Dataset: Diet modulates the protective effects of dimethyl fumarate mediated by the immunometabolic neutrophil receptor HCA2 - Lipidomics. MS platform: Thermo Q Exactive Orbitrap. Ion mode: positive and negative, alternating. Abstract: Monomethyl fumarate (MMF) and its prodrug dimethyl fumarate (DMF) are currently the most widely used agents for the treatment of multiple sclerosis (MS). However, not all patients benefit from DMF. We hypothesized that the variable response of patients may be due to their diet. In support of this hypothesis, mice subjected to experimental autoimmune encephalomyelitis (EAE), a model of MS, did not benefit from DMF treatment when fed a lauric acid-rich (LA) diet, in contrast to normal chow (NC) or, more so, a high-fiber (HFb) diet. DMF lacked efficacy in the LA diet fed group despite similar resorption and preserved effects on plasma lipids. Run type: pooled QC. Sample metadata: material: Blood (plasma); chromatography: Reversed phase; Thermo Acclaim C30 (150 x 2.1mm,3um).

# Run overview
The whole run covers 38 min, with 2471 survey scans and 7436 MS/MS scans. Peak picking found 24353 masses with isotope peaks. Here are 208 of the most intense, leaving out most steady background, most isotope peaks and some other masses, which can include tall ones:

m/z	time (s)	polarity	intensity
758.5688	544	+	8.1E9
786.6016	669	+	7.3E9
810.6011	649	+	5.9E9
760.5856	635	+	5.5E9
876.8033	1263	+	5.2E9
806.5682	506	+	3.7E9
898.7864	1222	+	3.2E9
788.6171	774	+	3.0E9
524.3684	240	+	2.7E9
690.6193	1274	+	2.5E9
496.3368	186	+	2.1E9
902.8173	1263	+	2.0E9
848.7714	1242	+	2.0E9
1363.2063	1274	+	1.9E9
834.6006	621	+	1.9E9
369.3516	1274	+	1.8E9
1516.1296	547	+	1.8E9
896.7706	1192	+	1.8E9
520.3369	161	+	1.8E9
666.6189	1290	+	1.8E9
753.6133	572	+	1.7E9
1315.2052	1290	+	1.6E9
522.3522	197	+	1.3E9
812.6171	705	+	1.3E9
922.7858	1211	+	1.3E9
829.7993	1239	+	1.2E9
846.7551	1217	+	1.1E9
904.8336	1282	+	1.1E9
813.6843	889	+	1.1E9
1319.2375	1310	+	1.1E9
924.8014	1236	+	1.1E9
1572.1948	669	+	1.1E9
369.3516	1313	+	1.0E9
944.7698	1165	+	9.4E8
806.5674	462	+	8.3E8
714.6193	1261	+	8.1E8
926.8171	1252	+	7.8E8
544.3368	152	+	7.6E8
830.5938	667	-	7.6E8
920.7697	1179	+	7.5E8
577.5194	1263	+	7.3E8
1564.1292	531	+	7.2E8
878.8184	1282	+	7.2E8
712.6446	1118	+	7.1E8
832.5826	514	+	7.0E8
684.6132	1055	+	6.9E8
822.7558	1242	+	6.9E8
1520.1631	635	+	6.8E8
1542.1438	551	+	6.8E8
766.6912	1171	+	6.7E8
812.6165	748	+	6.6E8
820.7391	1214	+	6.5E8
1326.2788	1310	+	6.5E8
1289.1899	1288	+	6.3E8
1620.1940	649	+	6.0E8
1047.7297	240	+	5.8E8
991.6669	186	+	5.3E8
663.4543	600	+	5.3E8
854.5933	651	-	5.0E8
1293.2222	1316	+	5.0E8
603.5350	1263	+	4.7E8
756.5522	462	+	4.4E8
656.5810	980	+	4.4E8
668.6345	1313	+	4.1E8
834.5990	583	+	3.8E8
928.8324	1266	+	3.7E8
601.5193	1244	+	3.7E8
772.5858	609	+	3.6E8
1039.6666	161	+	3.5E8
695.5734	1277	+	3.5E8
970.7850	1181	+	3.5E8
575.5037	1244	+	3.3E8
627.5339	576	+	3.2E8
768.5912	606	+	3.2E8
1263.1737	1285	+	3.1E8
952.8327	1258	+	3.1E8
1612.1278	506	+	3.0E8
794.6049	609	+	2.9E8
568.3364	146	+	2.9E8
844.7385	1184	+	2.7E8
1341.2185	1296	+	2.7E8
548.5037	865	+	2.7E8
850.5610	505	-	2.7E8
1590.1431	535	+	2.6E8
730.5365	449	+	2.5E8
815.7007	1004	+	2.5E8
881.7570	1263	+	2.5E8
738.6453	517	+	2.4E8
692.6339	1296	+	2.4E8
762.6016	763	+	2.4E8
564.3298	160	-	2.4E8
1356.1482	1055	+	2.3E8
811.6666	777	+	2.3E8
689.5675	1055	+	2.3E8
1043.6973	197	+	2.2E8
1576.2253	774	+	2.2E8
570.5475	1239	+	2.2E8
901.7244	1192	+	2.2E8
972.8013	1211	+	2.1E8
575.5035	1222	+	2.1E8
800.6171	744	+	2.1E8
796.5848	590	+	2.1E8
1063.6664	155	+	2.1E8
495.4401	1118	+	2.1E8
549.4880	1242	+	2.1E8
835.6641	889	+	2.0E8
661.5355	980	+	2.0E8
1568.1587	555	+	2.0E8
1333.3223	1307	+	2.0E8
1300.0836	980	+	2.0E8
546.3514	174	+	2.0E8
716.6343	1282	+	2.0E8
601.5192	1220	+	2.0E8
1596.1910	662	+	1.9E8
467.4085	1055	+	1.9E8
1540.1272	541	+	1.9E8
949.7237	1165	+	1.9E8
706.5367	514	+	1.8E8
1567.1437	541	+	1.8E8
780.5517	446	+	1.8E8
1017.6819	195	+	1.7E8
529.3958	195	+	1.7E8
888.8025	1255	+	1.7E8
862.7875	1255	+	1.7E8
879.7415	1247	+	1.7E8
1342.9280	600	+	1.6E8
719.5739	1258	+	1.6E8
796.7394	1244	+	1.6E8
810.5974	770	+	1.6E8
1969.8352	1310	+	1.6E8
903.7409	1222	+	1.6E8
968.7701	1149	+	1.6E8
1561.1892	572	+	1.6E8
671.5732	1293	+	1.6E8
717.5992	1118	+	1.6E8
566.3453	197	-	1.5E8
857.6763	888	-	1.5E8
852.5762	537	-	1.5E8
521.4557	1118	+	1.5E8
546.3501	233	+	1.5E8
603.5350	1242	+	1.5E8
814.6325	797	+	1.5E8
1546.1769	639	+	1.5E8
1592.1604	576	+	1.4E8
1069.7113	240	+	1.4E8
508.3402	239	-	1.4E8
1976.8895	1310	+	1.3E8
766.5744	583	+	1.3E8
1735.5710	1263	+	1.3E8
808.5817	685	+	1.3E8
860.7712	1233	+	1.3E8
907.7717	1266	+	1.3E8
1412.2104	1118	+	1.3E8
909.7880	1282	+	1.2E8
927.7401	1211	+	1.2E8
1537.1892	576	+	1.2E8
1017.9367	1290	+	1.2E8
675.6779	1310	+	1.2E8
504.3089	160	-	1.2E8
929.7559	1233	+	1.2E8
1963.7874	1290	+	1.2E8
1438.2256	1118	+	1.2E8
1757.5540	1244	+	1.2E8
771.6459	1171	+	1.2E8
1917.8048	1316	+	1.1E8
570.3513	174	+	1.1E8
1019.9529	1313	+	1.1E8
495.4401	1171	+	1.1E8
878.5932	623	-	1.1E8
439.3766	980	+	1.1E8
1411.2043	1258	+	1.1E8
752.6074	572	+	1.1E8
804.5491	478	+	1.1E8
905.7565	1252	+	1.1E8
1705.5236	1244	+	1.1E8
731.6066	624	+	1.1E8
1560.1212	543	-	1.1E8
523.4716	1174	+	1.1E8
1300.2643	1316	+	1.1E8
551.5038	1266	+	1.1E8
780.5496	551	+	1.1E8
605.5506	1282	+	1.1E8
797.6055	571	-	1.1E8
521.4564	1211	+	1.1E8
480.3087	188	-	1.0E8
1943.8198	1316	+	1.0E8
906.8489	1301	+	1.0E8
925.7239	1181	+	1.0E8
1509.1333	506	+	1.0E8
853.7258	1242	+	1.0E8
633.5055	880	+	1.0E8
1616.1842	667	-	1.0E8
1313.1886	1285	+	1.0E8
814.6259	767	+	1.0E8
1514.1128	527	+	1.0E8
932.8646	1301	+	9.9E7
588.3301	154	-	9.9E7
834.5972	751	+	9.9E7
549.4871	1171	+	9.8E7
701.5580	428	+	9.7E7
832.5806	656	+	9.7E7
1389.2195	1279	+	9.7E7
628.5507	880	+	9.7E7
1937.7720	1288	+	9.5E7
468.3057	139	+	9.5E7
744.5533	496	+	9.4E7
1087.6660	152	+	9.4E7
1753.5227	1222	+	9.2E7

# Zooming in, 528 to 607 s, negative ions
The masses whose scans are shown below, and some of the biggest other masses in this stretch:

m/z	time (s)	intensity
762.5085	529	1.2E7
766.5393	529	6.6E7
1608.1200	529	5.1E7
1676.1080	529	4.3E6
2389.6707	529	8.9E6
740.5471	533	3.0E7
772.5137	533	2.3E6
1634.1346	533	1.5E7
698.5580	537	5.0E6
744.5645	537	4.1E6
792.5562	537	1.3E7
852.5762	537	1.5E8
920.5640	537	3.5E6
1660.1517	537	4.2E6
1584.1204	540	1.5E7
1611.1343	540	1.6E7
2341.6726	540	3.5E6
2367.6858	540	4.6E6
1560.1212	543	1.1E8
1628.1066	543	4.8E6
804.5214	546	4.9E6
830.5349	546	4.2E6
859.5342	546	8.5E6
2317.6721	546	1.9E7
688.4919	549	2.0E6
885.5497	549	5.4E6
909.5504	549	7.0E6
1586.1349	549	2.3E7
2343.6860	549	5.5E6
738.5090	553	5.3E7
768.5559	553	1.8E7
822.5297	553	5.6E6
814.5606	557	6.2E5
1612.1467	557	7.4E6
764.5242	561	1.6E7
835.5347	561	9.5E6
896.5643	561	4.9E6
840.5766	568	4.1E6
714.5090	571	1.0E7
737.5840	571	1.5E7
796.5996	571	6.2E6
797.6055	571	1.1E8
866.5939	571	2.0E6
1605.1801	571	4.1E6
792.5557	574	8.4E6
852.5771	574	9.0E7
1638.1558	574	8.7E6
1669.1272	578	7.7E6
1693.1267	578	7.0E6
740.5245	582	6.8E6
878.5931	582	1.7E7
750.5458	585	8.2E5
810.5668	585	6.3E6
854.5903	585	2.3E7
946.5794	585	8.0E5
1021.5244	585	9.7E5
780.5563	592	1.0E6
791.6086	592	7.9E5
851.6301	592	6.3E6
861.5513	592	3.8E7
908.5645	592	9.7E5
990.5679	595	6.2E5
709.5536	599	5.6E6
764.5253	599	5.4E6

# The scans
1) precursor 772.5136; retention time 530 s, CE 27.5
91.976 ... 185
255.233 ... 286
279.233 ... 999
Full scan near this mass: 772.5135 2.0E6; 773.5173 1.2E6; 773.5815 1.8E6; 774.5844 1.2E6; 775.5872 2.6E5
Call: Ion C41H75NO10P-, likely [M-H]- of C41H76NO10P; structure open.
Fragment ions:
- m/z 255.233 C16H31O2-
- m/z 279.233 C18H31O2-
Structure candidates for C41H76NO10P [M-H]-, most likely first:
- CCCCCC=CCC=CCCCCCCCC(=O)OC(COC(=O)CCCCCCCCCCCCCCC)COP(=O)(O)OCCNCC(=O)O 15%
- none of these 85%

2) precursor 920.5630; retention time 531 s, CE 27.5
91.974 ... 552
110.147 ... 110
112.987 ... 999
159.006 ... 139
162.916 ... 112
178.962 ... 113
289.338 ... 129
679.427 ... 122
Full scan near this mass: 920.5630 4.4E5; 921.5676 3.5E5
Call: Best ion formula, uncertain: C48H84NNaO12P-. This ion alone may not settle the call.

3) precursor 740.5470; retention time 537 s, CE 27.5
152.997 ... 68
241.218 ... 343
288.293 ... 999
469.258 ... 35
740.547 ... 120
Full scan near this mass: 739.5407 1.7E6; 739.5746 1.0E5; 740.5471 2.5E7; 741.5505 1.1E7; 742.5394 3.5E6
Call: Ranked ion formulas (unconfirmed): C38H79NO10P- 0.68. Assuming C38H79NO10P-: peaks explained: 288.293 C17H38NO2-, 241.218 C15H29O2-, 152.997 C3H6O5P-.

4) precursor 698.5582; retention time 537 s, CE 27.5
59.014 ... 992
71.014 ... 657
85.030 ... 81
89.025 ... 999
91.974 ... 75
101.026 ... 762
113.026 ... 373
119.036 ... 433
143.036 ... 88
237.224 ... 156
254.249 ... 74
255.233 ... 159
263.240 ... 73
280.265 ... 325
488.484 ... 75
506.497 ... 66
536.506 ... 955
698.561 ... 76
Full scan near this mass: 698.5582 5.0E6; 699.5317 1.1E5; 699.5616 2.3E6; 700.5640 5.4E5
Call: The ion is C40H76NO8-.
Fragment ions:
- m/z 59.014 C2H3O2-
- m/z 71.014 C3H3O2-
- m/z 85.030 C4H5O2-
- m/z 89.025 C3H5O3-
- m/z 101.026 C4H5O3-
- m/z 119.036 C4H7O4-
- m/z 143.036 C6H7O4-
- m/z 237.224 C16H29O-
- m/z 254.249 C16H32NO-
- m/z 255.233 C16H31O2-
- m/z 263.240 C18H31O-
- m/z 280.265 C18H34NO-
- m/z 488.484 C33H62NO-
- m/z 506.497 C33H64NO2-
- m/z 536.506 C34H66NO3-
- m/z 698.561 C40H76NO8- (precursor)

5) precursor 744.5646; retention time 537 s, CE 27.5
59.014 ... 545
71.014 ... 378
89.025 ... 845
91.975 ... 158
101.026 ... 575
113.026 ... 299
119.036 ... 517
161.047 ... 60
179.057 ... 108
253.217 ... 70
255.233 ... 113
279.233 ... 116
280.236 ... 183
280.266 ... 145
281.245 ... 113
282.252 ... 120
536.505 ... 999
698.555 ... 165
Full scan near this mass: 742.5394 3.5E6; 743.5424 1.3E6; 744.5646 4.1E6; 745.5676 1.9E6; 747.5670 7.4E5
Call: The ion is C41H78NO10-.
Fragment ions:
- m/z 59.014 C2H3O2-
- m/z 71.014 C3H3O2-
- m/z 89.025 C3H5O3-
- m/z 101.026 C4H5O3-
- m/z 119.036 C4H7O4-
- m/z 161.047 C6H9O5-
- m/z 179.057 C6H11O6-
- m/z 253.217 C16H29O2-
- m/z 255.233 C16H31O2-
- m/z 279.233 C18H31O2-
- m/z 280.266 C18H34NO-
- m/z 536.505 C34H66NO3-
- m/z 698.555 C40H76NO8- (loss of CH2O2)

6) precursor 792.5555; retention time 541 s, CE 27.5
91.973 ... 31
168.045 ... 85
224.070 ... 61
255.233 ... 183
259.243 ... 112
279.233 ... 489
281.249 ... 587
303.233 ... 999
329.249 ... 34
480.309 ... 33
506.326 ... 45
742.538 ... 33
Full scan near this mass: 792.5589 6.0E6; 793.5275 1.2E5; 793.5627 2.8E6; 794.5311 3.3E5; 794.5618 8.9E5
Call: Tentatively PE-NMe2(20:4(8Z,11Z,14Z,17Z)/18:1(11Z)), CCC=CCC=CCC=CCC=CCCCCCCC(=O)OCC(COP(=O)(O)OCCN(C)C)OC(=O)CCCCCCCCCC=CCCCCCC or a related isomer (C45H80NO8P, [M-H]-).
Fragment ions:
- m/z 168.045 C4H11NO4P-
- m/z 224.070 C7H15NO5P-
- m/z 255.233 C16H31O2-
- m/z 259.243 C19H31-
- m/z 279.233 C18H31O2-
- m/z 281.249 C18H33O2-
- m/z 303.233 C20H31O2-
- m/z 506.326 C25H49NO7P-
Structure candidates for C45H80NO8P [M-H]-, most likely first:
- PE-NMe2(20:4(8Z,11Z,14Z,17Z)/18:1(11Z)), CCC=CCC=CCC=CCC=CCCCCCCC(=O)OCC(COP(=O)(O)OCCN(C)C)OC(=O)CCCCCCCCCC=CCCCCCC 10%
- PE-NMe2(18:1(11Z)/20:4(8Z,11Z,14Z,17Z)), CCC=CCC=CCC=CCC=CCCCCCCC(=O)OC(COC(=O)CCCCCCCCCC=CCCCCCC)COP(=O)(O)OCCN(C)C 8%
- none of these 82%

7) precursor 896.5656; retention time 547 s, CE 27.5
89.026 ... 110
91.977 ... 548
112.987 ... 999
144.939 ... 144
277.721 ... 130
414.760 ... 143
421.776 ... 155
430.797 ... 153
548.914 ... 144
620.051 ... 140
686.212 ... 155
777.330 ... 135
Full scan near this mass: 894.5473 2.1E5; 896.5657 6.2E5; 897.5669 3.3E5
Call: Best ion formula, uncertain: C48H83NO12P-. This ion alone may not settle the call. Some main peaks are unassigned, so the spectrum may be mixed.

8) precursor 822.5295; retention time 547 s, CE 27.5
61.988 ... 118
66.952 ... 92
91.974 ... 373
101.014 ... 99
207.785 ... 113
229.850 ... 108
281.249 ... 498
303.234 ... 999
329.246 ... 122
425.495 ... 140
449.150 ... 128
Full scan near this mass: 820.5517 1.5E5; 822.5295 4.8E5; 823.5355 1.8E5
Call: Best ion formula, uncertain: C45H77NO10P-. This scan alone may not settle the call.
Fragment ions:
- m/z 281.249 C18H33O2-
- m/z 303.234 C20H31O2-

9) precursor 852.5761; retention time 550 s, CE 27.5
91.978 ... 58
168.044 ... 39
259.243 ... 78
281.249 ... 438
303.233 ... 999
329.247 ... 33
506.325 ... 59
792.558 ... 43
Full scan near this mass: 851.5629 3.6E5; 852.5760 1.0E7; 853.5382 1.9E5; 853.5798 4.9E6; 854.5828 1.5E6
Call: [M+HCOO]- of PC 18:1_20:4, C46H82NO8P (rule-based lipid annotation).
Fragment ions:
- m/z 259.243 C19H31-
- m/z 281.249 C18H33O2-
- m/z 303.233 C20H31O2-
- m/z 506.325 C25H49NO7P-
- m/z 792.558 C45H79NO8P- (loss of C2H4O2)

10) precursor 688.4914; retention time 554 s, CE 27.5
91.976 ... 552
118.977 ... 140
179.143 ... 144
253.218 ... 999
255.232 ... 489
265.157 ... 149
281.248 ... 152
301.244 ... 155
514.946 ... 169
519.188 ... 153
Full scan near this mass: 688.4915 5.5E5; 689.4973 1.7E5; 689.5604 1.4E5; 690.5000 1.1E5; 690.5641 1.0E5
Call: Lipid PE 32:1 (C37H72NO8P, [M-H]-); chains and positions are not fixed.
Fragment ions:
- m/z 253.218 C16H29O2-
- m/z 255.232 C16H31O2-
- m/z 265.157 C12H26O4P-
- m/z 281.248 C18H33O2-

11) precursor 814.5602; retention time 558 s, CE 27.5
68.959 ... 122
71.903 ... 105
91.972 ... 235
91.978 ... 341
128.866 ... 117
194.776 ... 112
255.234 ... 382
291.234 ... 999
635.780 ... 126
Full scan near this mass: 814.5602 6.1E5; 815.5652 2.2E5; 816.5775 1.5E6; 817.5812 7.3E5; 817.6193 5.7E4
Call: The ion is C44H81NO10P-. This scan alone may not settle the call.
Fragment ions:
- m/z 255.234 C16H31O2-
- m/z 291.234 C19H31O2-

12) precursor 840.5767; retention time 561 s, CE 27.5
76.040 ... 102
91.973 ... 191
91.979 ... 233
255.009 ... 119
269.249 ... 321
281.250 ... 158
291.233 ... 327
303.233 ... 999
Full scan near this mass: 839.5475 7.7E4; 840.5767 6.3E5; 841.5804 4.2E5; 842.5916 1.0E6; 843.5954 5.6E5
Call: Ion C46H83NO10P-, likely [M+HCOO]- of C45H82NO8P; structure open.
Fragment ions:
- m/z 76.040 C2H6NO2-
- m/z 269.249 C17H33O2-
- m/z 281.250 C18H33O2-
- m/z 291.233 C19H31O2-
- m/z 303.233 C20H31O2-

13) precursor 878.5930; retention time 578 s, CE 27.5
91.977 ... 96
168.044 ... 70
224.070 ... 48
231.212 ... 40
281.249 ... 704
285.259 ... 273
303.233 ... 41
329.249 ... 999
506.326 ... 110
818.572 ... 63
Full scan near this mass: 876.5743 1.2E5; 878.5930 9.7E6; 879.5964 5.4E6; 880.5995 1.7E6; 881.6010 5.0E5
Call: The fragments point to phosphatidylcholine: PC 18:1_22:5, C48H84NO8P, [M+HCOO]-.
Fragment ions:
- m/z 168.044 C4H11NO4P-
- m/z 224.070 C7H15NO5P-
- m/z 281.249 C18H33O2-
- m/z 285.259 C21H33-
- m/z 303.233 C20H31O2-
- m/z 329.249 C22H33O2-
- m/z 506.326 C25H49NO7P-
- m/z 818.572 C47H81NO8P- (loss of C2H4O2)

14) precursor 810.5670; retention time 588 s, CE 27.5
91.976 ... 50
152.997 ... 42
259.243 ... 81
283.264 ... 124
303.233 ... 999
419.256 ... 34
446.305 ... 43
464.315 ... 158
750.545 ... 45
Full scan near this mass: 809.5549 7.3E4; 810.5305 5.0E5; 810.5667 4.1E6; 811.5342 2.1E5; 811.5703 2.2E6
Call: Ion C45H81NO9P-, likely [M+HCOO]- of C44H80NO7P; structure open. Likely class: Glycerophospholipids.
Fragment ions:
- m/z 152.997 C3H6O5P-
- m/z 259.243 C19H31-
- m/z 283.264 C18H35O2-
- m/z 303.233 C20H31O2-
- m/z 446.305 C23H45NO5P-
- m/z 464.315 C23H47NO6P-
- m/z 750.545 C43H77NO7P- (loss of C2H4O2)

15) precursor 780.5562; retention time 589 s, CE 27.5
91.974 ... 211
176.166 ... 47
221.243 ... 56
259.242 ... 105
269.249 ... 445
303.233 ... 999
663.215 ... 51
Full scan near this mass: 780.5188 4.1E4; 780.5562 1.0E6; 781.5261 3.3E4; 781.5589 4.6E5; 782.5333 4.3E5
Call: Ion C44H79NO8P-, likely [M-H]- of C44H80NO8P; structure open.
Fragment ions:
- m/z 176.166 C9H22NO2-
- m/z 259.242 C19H31-
- m/z 269.249 C17H33O2-
- m/z 303.233 C20H31O2-
Structure candidates for C44H80NO8P [M-H]-, most likely first:
- CCCCCC=CCC=CCC=CCC=CCCCC(=O)OC(COC(=O)CCCCCCCCCCCCCCCC)COP(=O)(O)OCCN(C)C (in silico) 12%
- CCCCCC=CCC=CCC=CCC=CCCCC(=O)OCC(COP(=O)(O)OCCN(C)C)OC(=O)CCCCCCCCCCCCCCCC (in silico) 4%
- none of these 84%

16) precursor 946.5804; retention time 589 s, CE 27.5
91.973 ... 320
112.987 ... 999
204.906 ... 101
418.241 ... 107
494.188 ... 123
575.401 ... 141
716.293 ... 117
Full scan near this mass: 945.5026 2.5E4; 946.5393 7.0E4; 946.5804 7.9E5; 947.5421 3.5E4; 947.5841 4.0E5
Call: Comes out with scan 13, and together they fit one molecule, C48H84NO8P, as [M+HCOO]- there and [M+HCOO+HCOONa]- here. That would make the ion C50H86NNaO12P-.
Fragment ions:
- m/z 112.987 C2H2NaO4-

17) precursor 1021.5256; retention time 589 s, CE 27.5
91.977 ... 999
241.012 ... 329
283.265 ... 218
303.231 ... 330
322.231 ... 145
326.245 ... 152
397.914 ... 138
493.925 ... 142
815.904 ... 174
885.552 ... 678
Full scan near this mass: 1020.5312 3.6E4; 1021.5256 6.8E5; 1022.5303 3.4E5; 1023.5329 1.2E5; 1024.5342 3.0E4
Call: Best ion formula, uncertain: C51H83NaO17P-. This ion alone may not settle the call.

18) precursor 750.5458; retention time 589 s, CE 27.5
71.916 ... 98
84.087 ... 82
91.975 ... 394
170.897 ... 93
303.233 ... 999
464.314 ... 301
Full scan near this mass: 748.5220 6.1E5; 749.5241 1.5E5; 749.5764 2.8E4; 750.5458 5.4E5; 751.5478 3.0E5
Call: Ion C43H77NO7P-, likely [M-H]- of C43H78NO7P; structure open.
Fragment ions:
- m/z 303.233 C20H31O2-
- m/z 464.314 C23H47NO6P-

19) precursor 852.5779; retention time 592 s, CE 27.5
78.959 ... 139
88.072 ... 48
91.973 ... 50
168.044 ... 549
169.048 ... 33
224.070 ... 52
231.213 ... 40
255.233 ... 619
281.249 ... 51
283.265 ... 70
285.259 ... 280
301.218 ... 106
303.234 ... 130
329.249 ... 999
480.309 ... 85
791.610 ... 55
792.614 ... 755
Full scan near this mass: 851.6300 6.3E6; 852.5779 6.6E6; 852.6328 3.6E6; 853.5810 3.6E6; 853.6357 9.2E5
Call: Tentatively the lipid PC 38:5 (C46H82NO8P, [M+HCOO]-). This scan alone may not settle the call.
Fragment ions:
- m/z 78.959 O3P-
- m/z 168.044 C4H11NO4P-
- m/z 224.070 C7H15NO5P-
- m/z 231.213 C17H27-
- m/z 255.233 C16H31O2-
- m/z 281.249 C18H33O2-
- m/z 283.265 C18H35O2-
- m/z 285.259 C21H33-
- m/z 301.218 C20H29O2-
- m/z 303.234 C20H31O2-
- m/z 329.249 C22H33O2-
- m/z 480.309 C23H47NO7P-

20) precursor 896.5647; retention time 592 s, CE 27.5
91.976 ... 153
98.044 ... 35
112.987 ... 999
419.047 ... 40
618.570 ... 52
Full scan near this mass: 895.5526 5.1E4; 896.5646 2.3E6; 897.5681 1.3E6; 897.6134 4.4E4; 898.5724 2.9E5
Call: Best ion formula, uncertain: C48H83NO12P-. This ion alone may not settle the call.

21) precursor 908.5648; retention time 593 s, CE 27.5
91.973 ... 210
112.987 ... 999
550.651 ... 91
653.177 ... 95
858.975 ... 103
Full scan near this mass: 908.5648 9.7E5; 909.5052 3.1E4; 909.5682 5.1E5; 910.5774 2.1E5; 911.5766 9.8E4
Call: The ion is C47H84NNaO12P-. This ion alone may not settle the call.

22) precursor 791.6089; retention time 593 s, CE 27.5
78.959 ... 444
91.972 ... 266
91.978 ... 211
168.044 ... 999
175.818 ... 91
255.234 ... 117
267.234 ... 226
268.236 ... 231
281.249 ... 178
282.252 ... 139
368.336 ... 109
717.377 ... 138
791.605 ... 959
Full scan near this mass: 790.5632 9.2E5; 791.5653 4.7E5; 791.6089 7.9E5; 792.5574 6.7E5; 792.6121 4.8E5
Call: Tentatively the lipid SM 41:5;O2 (C46H85N2O6P, [M-H]-). This scan alone may not settle the call.
Fragment ions:
- m/z 78.959 O3P-
- m/z 168.044 C4H11NO4P-
- m/z 255.234 C16H31O2-
- m/z 267.234 C17H31O2-
- m/z 281.249 C18H33O2-
- m/z 791.605 C46H84N2O6P- (precursor)

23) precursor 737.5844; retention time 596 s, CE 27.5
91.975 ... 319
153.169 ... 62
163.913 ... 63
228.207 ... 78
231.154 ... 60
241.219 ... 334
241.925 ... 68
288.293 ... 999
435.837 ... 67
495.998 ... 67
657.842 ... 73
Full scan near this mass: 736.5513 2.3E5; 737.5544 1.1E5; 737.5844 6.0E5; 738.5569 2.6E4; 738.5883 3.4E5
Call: Ranked ion formulas (unconfirmed): C39H82N2O8P- 0.08.

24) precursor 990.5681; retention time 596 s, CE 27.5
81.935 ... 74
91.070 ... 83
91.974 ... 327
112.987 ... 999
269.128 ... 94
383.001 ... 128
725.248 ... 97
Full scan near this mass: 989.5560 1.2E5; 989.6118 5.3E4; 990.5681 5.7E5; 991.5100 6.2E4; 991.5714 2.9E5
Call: Best ion formula, uncertain: C51H86NNaO14P-. This ion alone may not settle the call.

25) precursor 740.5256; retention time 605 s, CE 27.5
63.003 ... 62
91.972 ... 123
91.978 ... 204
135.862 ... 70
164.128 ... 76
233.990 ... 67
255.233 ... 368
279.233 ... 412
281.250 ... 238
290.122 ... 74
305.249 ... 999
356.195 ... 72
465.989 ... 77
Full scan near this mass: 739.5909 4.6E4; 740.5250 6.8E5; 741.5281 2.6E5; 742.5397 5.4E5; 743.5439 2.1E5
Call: Ion C41H75NO8P-, likely [M-H]- of C41H76NO8P; structure open.
Fragment ions:
- m/z 255.233 C16H31O2-
- m/z 279.233 C18H31O2-
- m/z 281.250 C18H33O2-
- m/z 305.249 C20H33O2-

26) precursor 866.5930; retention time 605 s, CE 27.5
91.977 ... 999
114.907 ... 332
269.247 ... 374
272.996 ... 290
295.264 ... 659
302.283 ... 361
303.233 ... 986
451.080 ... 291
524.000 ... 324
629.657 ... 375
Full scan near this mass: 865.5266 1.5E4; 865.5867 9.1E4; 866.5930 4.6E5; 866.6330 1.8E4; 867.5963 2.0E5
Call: Best ion formula, uncertain: C48H85NO10P-.

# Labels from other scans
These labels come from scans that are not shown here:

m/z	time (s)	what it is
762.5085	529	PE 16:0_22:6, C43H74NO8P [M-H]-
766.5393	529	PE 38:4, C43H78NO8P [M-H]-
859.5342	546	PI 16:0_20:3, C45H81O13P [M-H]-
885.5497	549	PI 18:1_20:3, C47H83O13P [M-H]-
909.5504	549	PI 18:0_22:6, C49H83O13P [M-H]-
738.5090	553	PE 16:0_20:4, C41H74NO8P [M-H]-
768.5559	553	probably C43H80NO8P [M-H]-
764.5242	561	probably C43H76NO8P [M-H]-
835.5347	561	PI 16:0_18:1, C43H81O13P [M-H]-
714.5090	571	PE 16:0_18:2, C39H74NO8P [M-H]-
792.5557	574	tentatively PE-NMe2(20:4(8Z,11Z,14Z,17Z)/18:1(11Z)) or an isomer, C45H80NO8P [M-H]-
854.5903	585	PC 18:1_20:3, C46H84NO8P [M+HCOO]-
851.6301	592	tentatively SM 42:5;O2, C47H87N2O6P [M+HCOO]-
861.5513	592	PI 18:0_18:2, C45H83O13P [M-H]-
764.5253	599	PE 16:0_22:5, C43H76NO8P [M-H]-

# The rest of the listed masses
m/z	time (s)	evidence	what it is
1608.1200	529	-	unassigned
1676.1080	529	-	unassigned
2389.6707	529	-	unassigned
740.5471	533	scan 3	unassigned
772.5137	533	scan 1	probably C41H76NO10P [M-H]-
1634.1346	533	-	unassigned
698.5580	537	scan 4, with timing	C40H76NO8-, probably an in-source fragment of the molecule that gives 744.5645 (C41H78NO10-)
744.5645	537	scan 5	C41H78NO10-
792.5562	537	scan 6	tentatively PE-NMe2(20:4(8Z,11Z,14Z,17Z)/18:1(11Z)) or an isomer, C45H80NO8P [M-H]-
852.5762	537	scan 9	PC 18:1_20:4, C46H82NO8P [M+HCOO]-
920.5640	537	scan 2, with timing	probably [M+HCOO+HCOONa]- of the molecule that gives 852.5762 (PC 18:1_20:4)
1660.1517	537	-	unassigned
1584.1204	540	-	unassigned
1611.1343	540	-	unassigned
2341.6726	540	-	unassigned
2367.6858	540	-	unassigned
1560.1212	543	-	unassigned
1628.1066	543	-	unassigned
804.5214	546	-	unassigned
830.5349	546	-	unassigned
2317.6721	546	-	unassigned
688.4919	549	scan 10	PE 32:1, C37H72NO8P [M-H]-
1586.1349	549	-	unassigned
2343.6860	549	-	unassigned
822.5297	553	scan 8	tentatively C45H77NO10P-
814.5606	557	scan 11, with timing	probably [M+HCOO]- of the molecule that gives 768.5559 (C43H80NO8P)
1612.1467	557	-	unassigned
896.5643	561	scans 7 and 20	tentatively C48H83NO12P- (the spectrum may be mixed)
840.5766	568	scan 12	probably C45H82NO8P [M+HCOO]-
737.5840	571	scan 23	unassigned
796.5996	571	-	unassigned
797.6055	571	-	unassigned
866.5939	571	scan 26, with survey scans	probably an isotope peak of 865.5924, and not the ion that its scan alone suggests
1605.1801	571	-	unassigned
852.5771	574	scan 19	tentatively PC 38:5, C46H82NO8P [M+HCOO]-
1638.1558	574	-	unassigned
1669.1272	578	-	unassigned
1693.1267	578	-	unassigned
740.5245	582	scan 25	probably C41H76NO8P [M-H]-
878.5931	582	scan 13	PC 18:1_22:5, C48H84NO8P [M+HCOO]-
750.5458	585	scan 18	probably C43H78NO7P [M-H]-
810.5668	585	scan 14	probably C44H80NO7P [M+HCOO]-
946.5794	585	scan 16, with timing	probably [M+HCOO+HCOONa]- of the molecule that gives 878.5931 (PC 18:1_22:5)
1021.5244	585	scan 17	tentatively C51H83NaO17P-
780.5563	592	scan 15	probably C44H80NO8P [M-H]-
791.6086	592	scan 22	tentatively SM 41:5;O2, C46H85N2O6P [M-H]-
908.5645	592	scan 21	probably C47H84NNaO12P-
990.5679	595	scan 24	tentatively C51H86NNaO14P-
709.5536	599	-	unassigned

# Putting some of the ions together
- At 537 s, 2 masses probably come from one molecule, PC 18:1_20:4 (C46H82NO8P): 852.5762 [M+HCOO]- and 920.5640 [M+HCOO+HCOONa]-.
- At 553 s, 2 masses probably come from one molecule, C43H80NO8P: 768.5559 [M-H]- and 814.5606 [M+HCOO]-.
- At 582 s, 2 masses probably come from one molecule, PC 18:1_22:5 (C48H84NO8P): 878.5931 [M+HCOO]- and 946.5794 [M+HCOO+HCOONa]-.